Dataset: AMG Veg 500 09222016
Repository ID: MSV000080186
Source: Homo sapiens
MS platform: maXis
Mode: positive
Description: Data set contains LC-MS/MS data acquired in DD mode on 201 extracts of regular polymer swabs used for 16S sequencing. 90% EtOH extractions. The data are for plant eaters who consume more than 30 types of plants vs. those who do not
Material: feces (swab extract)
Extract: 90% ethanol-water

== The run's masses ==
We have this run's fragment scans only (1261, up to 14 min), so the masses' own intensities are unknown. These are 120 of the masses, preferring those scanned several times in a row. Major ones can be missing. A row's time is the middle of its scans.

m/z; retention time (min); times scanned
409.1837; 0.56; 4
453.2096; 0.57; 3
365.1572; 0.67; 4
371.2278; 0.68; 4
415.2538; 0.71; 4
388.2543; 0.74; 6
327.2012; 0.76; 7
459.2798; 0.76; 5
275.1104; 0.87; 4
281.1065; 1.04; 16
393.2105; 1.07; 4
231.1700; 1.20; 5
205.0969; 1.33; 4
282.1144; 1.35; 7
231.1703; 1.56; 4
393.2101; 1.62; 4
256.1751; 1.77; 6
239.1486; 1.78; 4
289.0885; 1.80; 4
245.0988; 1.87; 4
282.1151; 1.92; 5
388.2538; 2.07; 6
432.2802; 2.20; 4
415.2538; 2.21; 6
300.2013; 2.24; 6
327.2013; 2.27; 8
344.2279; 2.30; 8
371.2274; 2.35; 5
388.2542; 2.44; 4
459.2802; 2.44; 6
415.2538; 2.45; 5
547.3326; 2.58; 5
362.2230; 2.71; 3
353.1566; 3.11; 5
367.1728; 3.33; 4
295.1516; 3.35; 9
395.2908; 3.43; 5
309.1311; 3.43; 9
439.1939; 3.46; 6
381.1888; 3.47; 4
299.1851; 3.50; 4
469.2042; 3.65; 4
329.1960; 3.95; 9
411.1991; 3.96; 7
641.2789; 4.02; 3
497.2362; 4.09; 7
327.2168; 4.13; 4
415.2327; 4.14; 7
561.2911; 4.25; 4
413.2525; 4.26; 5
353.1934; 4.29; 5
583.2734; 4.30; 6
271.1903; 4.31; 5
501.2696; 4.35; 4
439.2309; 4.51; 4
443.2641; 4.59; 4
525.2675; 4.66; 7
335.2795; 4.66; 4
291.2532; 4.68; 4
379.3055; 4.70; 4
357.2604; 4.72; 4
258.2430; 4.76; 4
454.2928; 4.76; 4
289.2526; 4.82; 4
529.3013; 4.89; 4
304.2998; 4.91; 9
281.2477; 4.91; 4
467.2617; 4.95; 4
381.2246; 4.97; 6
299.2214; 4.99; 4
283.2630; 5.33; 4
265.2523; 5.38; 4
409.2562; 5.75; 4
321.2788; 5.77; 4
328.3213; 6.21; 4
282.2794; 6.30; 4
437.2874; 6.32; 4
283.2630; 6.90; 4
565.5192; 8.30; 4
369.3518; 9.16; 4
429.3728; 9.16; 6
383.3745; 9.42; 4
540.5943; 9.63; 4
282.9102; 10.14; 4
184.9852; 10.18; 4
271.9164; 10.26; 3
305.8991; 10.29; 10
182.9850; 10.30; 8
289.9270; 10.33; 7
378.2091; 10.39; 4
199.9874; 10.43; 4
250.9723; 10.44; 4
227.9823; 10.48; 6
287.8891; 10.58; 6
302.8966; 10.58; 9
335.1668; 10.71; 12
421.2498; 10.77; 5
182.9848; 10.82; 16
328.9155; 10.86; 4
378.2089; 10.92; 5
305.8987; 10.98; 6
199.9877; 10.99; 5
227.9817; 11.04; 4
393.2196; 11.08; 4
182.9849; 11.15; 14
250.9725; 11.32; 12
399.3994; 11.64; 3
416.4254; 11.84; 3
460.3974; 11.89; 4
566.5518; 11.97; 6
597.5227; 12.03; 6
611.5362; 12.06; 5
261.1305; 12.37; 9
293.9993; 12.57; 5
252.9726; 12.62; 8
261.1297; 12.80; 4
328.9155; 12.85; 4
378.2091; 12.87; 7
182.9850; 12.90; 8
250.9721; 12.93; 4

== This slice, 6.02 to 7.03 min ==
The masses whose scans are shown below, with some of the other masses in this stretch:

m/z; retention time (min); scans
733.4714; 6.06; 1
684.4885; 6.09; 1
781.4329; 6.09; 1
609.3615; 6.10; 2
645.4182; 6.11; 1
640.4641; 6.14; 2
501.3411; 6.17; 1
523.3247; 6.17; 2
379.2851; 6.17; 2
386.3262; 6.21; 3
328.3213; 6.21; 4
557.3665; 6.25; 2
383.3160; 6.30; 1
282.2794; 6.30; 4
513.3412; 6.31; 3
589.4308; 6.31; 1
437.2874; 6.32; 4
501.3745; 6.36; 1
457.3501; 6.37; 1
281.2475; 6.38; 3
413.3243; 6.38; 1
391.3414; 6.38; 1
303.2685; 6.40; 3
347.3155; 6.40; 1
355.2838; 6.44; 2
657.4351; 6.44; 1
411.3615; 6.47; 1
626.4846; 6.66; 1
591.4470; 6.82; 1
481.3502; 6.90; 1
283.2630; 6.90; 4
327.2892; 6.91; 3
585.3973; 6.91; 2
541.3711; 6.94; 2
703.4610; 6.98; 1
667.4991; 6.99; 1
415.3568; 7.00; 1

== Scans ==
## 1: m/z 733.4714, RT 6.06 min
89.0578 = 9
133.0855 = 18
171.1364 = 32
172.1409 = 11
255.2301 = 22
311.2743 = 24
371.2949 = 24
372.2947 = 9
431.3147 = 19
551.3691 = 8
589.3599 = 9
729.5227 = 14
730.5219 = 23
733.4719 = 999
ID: Fragments with one fitting formula: 133.0855 C6H13O3+. Possible markers: 133.0855 (polyethylene glycol unit). Formula: undetermined. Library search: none.

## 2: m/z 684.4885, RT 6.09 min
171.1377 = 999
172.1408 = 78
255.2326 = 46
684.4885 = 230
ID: Tentatively CCCCCCCC(=O)OCCOCCOCCOCCOCCOCCOCCOCCOCCOC(=O)CCCCCCC or a related isomer (C34H66O12, [M+NH4]+). A better scan would help confirm this.
Assigned peaks:
  684.4885 = C34H70NO12+ precursor
  171.1377 = C10H19O2+
Chance of each structure for C34H66O12 [M+NH4]+:
  35% CCCCCCCC(=O)OCCOCCOCCOCCOCCOCCOCCOCCOCCOC(=O)CCCCCCC
  29% CCCCCCCCCC(=O)OCCOCCOCCOCCOCCOCCOCCOCCOCCOC(=O)CCCCC
  3% CCCCCCCC(=O)OCCOCCOCCOCCOCCOCCOCCOCCOCCOC(=O)C(CC)CCCC
  33% something else

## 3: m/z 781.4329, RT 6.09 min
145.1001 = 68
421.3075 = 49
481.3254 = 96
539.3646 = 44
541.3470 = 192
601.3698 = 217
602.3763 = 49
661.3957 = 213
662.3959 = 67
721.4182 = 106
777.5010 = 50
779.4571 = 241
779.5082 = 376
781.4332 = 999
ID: Tentative composition C41H65O14+. A better scan would help confirm this.

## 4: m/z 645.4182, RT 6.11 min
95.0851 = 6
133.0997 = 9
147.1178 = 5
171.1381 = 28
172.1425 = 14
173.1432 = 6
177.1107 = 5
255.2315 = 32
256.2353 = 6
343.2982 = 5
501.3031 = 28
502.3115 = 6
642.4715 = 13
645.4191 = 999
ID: Tentatively CCCCCCCCCCCCCCCC(=O)OCCOCCOCCOCCOCCOCCOCCOCC(=O)O or a related isomer (C32H62O11, [M+Na]+). A better scan would help confirm this.
Assigned peaks:
  645.4191 = C32H62NaO11+ precursor
  343.2982 = C24H39O+
  255.2315 = C16H31O2+
  177.1107 = C8H17O4+
  171.1381 = C10H19O2+
  133.0997 = C10H13+
  95.0851 = C7H11+

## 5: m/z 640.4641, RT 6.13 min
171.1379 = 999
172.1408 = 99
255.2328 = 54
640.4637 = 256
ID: Comes out with scan 4, and the two masses fit one molecule, C32H62O11, as [M+Na]+ there and [M+NH4]+ here. That would make the ion C32H66NO11+.
Assigned peaks:
  640.4637 = C32H66NO11+ precursor
  171.1379 = C10H19O2+
Chance of each structure for C32H62O11 [M+NH4]+:
  49% CCCCCCCC(=O)OCCOCCOCCOCCOCCOCCOCCOCCOC(=O)CCCCCCC
  5% CCCCCCCC(=O)OCCOCCOCCOCCOCCOCCOCCOCCOC(=O)C(CC)CCCC
  46% something else

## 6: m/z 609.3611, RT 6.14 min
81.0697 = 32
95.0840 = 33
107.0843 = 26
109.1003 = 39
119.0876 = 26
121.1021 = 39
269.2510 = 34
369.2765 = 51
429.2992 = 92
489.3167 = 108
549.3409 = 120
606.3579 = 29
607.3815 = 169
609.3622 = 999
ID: Fragments with one fitting formula: 109.1003 C8H13+, 81.0697 C6H9+. Formula: undetermined. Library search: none.

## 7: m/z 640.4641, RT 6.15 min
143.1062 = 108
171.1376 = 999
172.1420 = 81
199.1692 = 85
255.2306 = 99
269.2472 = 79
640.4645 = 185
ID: Appears at about the same time as scan 4, and together they fit one molecule, C32H62O11, as [M+Na]+ there and [M+NH4]+ here. From this scan alone: Tentatively CCCCCCCC(=O)OCCOCCOCCOCCOCCOCCOCCOCCOC(=O)CCCCCCC or a related isomer (C32H62O11, [M+NH4]+). Class: Fatty Acyls.
Assigned peaks:
  640.4645 = C32H66NO11+ precursor
  269.2472 = C17H33O2+
  255.2306 = C16H31O2+
  199.1692 = C12H23O2+
  171.1376 = C10H19O2+
  143.1062 = C8H15O2+
Chance of each structure for C32H62O11 [M+NH4]+:
  35% CCCCCCCC(=O)OCCOCCOCCOCCOCCOCCOCCOCCOC(=O)CCCCCCC
  32% CCCCCCCCCC(=O)OCCOCCOCCOCCOCCOCCOCCOCCOC(=O)CCCCC
  33% something else

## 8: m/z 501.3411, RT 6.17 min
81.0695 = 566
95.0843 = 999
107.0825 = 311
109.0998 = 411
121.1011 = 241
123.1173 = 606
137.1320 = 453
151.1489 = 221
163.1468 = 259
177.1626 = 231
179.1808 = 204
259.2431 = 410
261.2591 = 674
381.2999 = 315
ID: Fragments with one fitting formula: 163.1468 C12H19+, 137.1320 C10H17+, 121.1011 C9H13+, 81.0695 C6H9+. Formula: undetermined. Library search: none.

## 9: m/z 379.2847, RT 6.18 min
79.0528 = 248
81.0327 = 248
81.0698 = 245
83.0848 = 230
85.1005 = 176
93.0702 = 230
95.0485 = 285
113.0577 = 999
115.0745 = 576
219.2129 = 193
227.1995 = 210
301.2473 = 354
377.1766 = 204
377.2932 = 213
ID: Tentative composition C23H39O4+.

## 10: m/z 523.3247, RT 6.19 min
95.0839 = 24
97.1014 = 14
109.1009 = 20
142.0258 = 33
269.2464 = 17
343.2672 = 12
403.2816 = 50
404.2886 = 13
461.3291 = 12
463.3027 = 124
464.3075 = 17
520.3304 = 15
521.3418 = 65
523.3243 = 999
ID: Tentative composition C27H48NaO8+. A better scan would help confirm this.
Assigned peaks:
  523.3243 = C27H48NaO8+ precursor
  463.3027 = C27H43O6+
  403.2816 = C25H39O4+
  269.2464 = C17H33O2+
  142.0258 = C6H6O4+•
  109.1009 = C8H13+
  97.1014 = C7H13+
Chance of each structure for C27H48O8 [M+Na]+:
  24% 2,3-diacetyloxypropyl 12-acetyloxyoctadecanoate, CCCCCCC(CCCCCCCCCCC(=O)OCC(COC(C)=O)OC(C)=O)OC(C)=O
  3% CCCCCCCC(CCCCCCCCCC(=O)OCC(COC(C)=O)OC(C)=O)OC(C)=O
  73% something else

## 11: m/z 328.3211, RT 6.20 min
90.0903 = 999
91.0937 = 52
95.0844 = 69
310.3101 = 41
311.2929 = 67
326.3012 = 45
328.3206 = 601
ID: [M+H]+ of C20H41NO2; probably NAE 18:0, CCCCCCCCCCCCCCCCCC(=O)NCCO or a near isomer.
Assigned peaks:
  328.3206 = C20H42NO2+ precursor
  311.2929 = C20H39O2+ (NH3 lost)
  310.3101 = C20H40NO+ (H2O lost)
  95.0844 = C7H11+
  90.0903 = C4H12NO+

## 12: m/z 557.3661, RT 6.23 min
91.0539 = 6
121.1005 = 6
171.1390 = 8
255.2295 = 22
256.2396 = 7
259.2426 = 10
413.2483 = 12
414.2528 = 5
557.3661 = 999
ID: Tentative composition C28H54NaO9+.

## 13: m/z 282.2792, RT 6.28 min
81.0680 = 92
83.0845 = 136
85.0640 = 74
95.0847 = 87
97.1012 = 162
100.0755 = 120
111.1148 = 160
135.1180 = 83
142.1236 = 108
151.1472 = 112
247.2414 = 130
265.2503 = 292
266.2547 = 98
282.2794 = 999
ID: Tentatively the lipid FA 18:1 amide (C18H35NO, [M+H]+).

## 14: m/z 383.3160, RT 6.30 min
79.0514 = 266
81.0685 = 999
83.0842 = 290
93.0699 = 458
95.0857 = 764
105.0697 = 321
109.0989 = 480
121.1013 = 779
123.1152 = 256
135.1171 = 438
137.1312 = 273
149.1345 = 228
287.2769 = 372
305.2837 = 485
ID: Composition C23H43O4+; not identified further. A better scan would help confirm this.
Assigned peaks:
  137.1312 = C10H17+
  135.1171 = C10H15+
  121.1013 = C9H13+
  105.0697 = C8H9+
  95.0857 = C7H11+
  93.0699 = C7H9+
  83.0842 = C6H11+
  81.0685 = C6H9+

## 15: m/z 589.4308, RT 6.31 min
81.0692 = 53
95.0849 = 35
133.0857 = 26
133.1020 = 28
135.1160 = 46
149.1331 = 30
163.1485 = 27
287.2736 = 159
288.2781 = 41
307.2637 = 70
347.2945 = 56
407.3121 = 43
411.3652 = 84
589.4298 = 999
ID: Fragments with one fitting formula: 135.1160 C10H15+, 133.0857 C6H13O3+, 95.0849 C7H11+, 81.0692 C6H9+. Possible markers: 133.0857 (polyethylene glycol unit). Formula: undetermined. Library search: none.

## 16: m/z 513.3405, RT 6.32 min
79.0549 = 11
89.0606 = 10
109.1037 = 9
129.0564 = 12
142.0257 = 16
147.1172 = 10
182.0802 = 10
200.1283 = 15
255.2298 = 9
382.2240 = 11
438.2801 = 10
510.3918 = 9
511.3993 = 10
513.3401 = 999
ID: Tentative composition C28H49O8+. A better scan would help confirm this.

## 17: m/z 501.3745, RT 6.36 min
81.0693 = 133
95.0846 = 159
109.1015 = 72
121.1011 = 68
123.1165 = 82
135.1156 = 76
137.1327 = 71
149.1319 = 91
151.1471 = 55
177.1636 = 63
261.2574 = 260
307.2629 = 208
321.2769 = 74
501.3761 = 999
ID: Fragments with one fitting formula: 151.1471 C11H19+, 149.1319 C11H17+, 135.1156 C10H15+, 123.1165 C9H15+, 121.1011 C9H13+, 95.0846 C7H11+, 81.0693 C6H9+. Formula: undetermined. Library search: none.

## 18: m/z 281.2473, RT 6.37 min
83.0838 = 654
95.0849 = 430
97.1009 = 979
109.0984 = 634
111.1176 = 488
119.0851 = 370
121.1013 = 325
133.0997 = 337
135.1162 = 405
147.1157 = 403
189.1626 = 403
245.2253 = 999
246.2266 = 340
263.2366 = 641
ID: Composition C18H33O2+; not identified further. A better scan would help confirm this.

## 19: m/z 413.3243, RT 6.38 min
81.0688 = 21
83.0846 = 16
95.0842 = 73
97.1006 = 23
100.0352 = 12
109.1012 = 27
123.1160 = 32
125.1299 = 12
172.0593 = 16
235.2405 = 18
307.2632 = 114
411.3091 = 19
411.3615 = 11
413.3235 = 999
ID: Fragments with one fitting formula: 123.1160 C9H15+, 109.1012 C8H13+, 97.1006 C7H13+, 83.0846 C6H11+. Formula: undetermined. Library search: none.

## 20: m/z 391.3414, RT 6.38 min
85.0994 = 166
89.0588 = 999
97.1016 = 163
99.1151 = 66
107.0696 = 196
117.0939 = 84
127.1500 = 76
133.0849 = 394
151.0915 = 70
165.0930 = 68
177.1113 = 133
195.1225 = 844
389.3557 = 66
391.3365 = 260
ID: Tentative composition C22H47O5+. The call may need more than this one scan.
Assigned peaks:
  391.3365 = C22H47O5+ precursor
  195.1225 = C8H19O5+ (C14H28 lost)
  107.0696 = C4H11O3+
  97.1016 = C7H13+
Chance of each structure for C22H46O5 [M+H]+:
  28% 2-[2-[2-(2-tetradecoxyethoxy)ethoxy]ethoxy]ethanol, CCCCCCCCCCCCCCOCCOCCOCCOCCO
  72% something else

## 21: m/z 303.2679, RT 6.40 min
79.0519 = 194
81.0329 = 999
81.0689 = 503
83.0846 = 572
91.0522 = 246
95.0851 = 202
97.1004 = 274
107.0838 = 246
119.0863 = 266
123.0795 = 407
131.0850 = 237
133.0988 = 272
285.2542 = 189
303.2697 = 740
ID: Fragments with one fitting formula: 131.0850 C10H11+, 123.0795 C8H11O+, 97.1004 C7H13+, 95.0851 C7H11+, 83.0846 C6H11+, 81.0329 C5H5O+. Formula: undetermined. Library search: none.

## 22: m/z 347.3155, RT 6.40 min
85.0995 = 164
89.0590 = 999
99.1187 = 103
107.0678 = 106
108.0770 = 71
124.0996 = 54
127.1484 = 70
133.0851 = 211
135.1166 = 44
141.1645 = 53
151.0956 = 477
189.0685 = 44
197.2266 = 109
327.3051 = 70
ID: Likely formula C20H42O4 ([M+H]+, ion C20H43O4+). A better scan would help confirm this.
Assigned peaks:
  151.0956 = C6H15O4+ (C14H28 lost)
  135.1166 = C10H15+
  127.1484 = C9H19+
Chance of each structure for C20H42O4 [M+H]+:
  31% 2-[2-(2-tetradecoxyethoxy)ethoxy]ethanol, CCCCCCCCCCCCCCOCCOCCOCCO
  4% 2-[2-(2-tetradecan-5-yloxyethoxy)ethoxy]ethanol, CCCCCCCCCC(CCCC)OCCOCCOCCO
  3% 2-[2-(2-tetradecan-7-yloxyethoxy)ethoxy]ethanol, CCCCCCCC(CCCCCC)OCCOCCOCCO
  62% something else

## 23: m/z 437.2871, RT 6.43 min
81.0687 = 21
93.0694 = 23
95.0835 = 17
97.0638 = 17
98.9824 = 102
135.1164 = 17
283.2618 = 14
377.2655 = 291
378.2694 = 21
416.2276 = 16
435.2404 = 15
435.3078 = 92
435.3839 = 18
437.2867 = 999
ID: Tentative composition C23H42NaO6+.
Assigned peaks:
  437.2867 = C23H42NaO6+ precursor
  377.2655 = C21H38NaO4+ (C2H4O2 lost)
  283.2618 = C18H35O2+ (C5H7NaO4 lost)
  135.1164 = C10H15+
  97.0638 = C6H9O+
  93.0694 = C7H9+
  81.0687 = C6H9+

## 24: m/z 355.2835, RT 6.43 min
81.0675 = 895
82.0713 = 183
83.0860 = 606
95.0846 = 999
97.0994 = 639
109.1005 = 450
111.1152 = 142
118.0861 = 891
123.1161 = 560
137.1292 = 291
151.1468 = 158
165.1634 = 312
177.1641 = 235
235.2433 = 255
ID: Composition C21H39O4+; not identified further.

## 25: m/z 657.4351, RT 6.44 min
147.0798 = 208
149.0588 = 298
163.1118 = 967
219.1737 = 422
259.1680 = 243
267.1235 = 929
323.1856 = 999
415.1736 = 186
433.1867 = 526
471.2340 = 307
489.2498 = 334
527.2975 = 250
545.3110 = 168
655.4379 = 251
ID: Composition C39H61O8+; not identified further.

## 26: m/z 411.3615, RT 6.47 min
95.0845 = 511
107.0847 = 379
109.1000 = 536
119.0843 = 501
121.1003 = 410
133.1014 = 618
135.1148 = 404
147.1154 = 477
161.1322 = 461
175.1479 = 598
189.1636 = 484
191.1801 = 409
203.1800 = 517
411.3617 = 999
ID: Likely formula C29H46O ([M+H]+, ion C29H47O+).
Assigned peaks:
  411.3617 = C29H47O+ precursor
  189.1636 = C14H21+
  175.1479 = C13H19+
  161.1322 = C12H17+
  147.1154 = C11H15+
  133.1014 = C10H13+
  121.1003 = C9H13+
  119.0843 = C9H11+
  109.1000 = C8H13+
  107.0847 = C8H11+
  95.0845 = C7H11+
Chance of each structure for C29H46O [M+H]+:
  29% CC1(C)CCC2CCC3(C)C(=CCC4C5(C)CCC(=O)C(C)(C)C5CCC43C)C2C1
  3% CC1CCC2(C)CCC3(C)C(=CCC4C5(C)CCC(=O)C(C)C5CCC43C)C2C1C
  68% something else

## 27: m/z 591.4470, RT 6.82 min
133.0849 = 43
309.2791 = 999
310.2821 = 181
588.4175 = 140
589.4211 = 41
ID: Tentative composition C32H63O9+. A better scan would help confirm this.

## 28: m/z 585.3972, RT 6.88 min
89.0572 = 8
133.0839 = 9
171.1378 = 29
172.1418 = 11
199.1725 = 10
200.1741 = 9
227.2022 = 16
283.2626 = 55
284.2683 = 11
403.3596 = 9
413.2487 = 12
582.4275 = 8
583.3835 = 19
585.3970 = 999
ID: Composition C30H58NaO9+; not identified further. A better scan would help confirm this.

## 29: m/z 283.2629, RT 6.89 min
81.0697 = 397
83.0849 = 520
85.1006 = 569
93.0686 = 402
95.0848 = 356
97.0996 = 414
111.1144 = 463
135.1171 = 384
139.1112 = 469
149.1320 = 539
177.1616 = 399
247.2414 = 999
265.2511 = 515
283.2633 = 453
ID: Composition C18H35O2+; not identified further.
Assigned peaks:
  283.2633 = C18H35O2+ precursor
  265.2511 = C18H33O+ (H2O lost)
  247.2414 = C18H31+ (2 H2O lost)
  149.1320 = C11H17+
  139.1112 = C9H15O+ (C9H20O lost)
  135.1171 = C10H15+
  95.0848 = C7H11+ (C11H24O2 lost)
  93.0686 = C7H9+
  85.1006 = C6H13+ (C12H22O2 lost)
  83.0849 = C6H11+
  81.0697 = C6H9+

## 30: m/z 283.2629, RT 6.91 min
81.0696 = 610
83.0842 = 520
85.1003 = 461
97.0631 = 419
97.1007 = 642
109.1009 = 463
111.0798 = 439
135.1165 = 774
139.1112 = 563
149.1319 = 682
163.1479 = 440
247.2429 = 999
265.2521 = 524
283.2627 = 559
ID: Composition C18H35O2+; not identified further.
Assigned peaks:
  283.2627 = C18H35O2+ precursor
  265.2521 = C18H33O+ (H2O lost)
  149.1319 = C11H17+
  139.1112 = C9H15O+ (C9H20O lost)
  135.1165 = C10H15+
  111.0798 = C7H11O+ (C11H24O lost)
  109.1009 = C8H13+ (C10H22O2 lost)
  97.1007 = C7H13+ (C11H22O2 lost)
  85.1003 = C6H13+ (C12H22O2 lost)
  83.0842 = C6H11+
  81.0696 = C6H9+

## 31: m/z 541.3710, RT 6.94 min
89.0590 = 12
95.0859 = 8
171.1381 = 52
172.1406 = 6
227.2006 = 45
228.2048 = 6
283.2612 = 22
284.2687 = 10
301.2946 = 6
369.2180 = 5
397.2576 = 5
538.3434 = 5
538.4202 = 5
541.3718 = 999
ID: [M+Na]+ of C28H54O8; probably CCCCCCCCCCCCCCCCCC(=O)OCCOCCOCCOCCOCC(=O)O or a near isomer. Class: Carboxylic acids and derivatives. A better scan would help confirm this.
Assigned peaks:
  541.3718 = C28H54NaO8+ precursor
  283.2612 = C18H35O2+
  171.1381 = C10H19O2+
  95.0859 = C7H11+

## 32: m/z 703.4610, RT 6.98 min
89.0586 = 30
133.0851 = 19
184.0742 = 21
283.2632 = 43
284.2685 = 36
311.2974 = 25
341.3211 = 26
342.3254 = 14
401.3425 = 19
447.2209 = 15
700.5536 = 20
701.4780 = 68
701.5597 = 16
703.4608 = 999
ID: Fragments with one fitting formula: 133.0851 C6H13O3+. Possible markers: 133.0851 (polyethylene glycol unit). Formula: undetermined. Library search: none.

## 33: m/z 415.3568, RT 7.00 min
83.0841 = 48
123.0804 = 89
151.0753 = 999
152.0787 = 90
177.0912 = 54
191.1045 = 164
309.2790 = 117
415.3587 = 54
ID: Tentative composition C28H47O2+. The call may need more than this one scan.
Assigned peaks:
  415.3587 = C28H47O2+ precursor
  151.0753 = C9H11O2+
  123.0804 = C8H11O+

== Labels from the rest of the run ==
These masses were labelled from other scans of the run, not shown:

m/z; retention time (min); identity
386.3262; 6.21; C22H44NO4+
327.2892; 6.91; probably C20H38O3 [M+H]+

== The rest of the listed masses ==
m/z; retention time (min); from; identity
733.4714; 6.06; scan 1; unlabelled
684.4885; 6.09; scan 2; tentatively CCCCCCCC(=O)OCCOCCOCCOCCOCCOCCOCCOCCOCCOC(=O)CCCCCCC or an isomer, C34H66O12 [M+NH4]+, usually a lab contaminant
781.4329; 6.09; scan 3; tentatively C41H65O14+
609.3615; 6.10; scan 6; unlabelled
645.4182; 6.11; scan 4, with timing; tentatively CCCCCCCCCCCCCCCC(=O)OCCOCCOCCOCCOCCOCCOCCOCC(=O)O or an isomer, C32H62O11 [M+Na]+, usually a lab contaminant, though it may just be [M+Na]+ of the molecule that gives 640.4641 (C32H62O11), usually a lab contaminant
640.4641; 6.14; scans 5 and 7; tentatively CCCCCCCC(=O)OCCOCCOCCOCCOCCOCCOCCOCCOC(=O)CCCCCCC or an isomer, C32H62O11 [M+NH4]+, usually a lab contaminant
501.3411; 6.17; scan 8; unlabelled
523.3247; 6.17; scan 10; tentatively C27H48NaO8+
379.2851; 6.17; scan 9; tentatively C23H39O4+
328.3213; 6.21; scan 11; likely NAE 18:0 or an isomer, C20H41NO2 [M+H]+
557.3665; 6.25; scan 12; tentatively C28H54NaO9+
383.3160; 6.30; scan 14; probably C23H43O4+
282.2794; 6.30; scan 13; tentatively FA 18:1 amide, C18H35NO [M+H]+, usually a lab contaminant
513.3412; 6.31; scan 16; tentatively C28H49O8+
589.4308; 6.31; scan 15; unlabelled
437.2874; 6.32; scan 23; tentatively C23H42NaO6+
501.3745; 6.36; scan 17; unlabelled
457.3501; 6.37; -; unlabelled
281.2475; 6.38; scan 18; probably C18H33O2+
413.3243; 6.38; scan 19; unlabelled
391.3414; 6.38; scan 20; tentatively C22H47O5+
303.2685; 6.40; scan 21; unlabelled
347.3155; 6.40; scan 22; probably C20H42O4 [M+H]+
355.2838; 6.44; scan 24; probably C21H39O4+
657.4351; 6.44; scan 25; probably C39H61O8+
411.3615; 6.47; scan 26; probably C29H46O [M+H]+
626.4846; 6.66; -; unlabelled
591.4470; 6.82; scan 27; tentatively C32H63O9+
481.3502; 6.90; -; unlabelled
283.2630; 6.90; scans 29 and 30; C18H35O2+
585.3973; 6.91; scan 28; probably C30H58NaO9+
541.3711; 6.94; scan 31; likely CCCCCCCCCCCCCCCCCC(=O)OCCOCCOCCOCCOCC(=O)O or an isomer, C28H54O8 [M+Na]+, usually a lab contaminant
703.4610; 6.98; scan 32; unlabelled
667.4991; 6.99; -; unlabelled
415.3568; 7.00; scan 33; tentatively C28H47O2+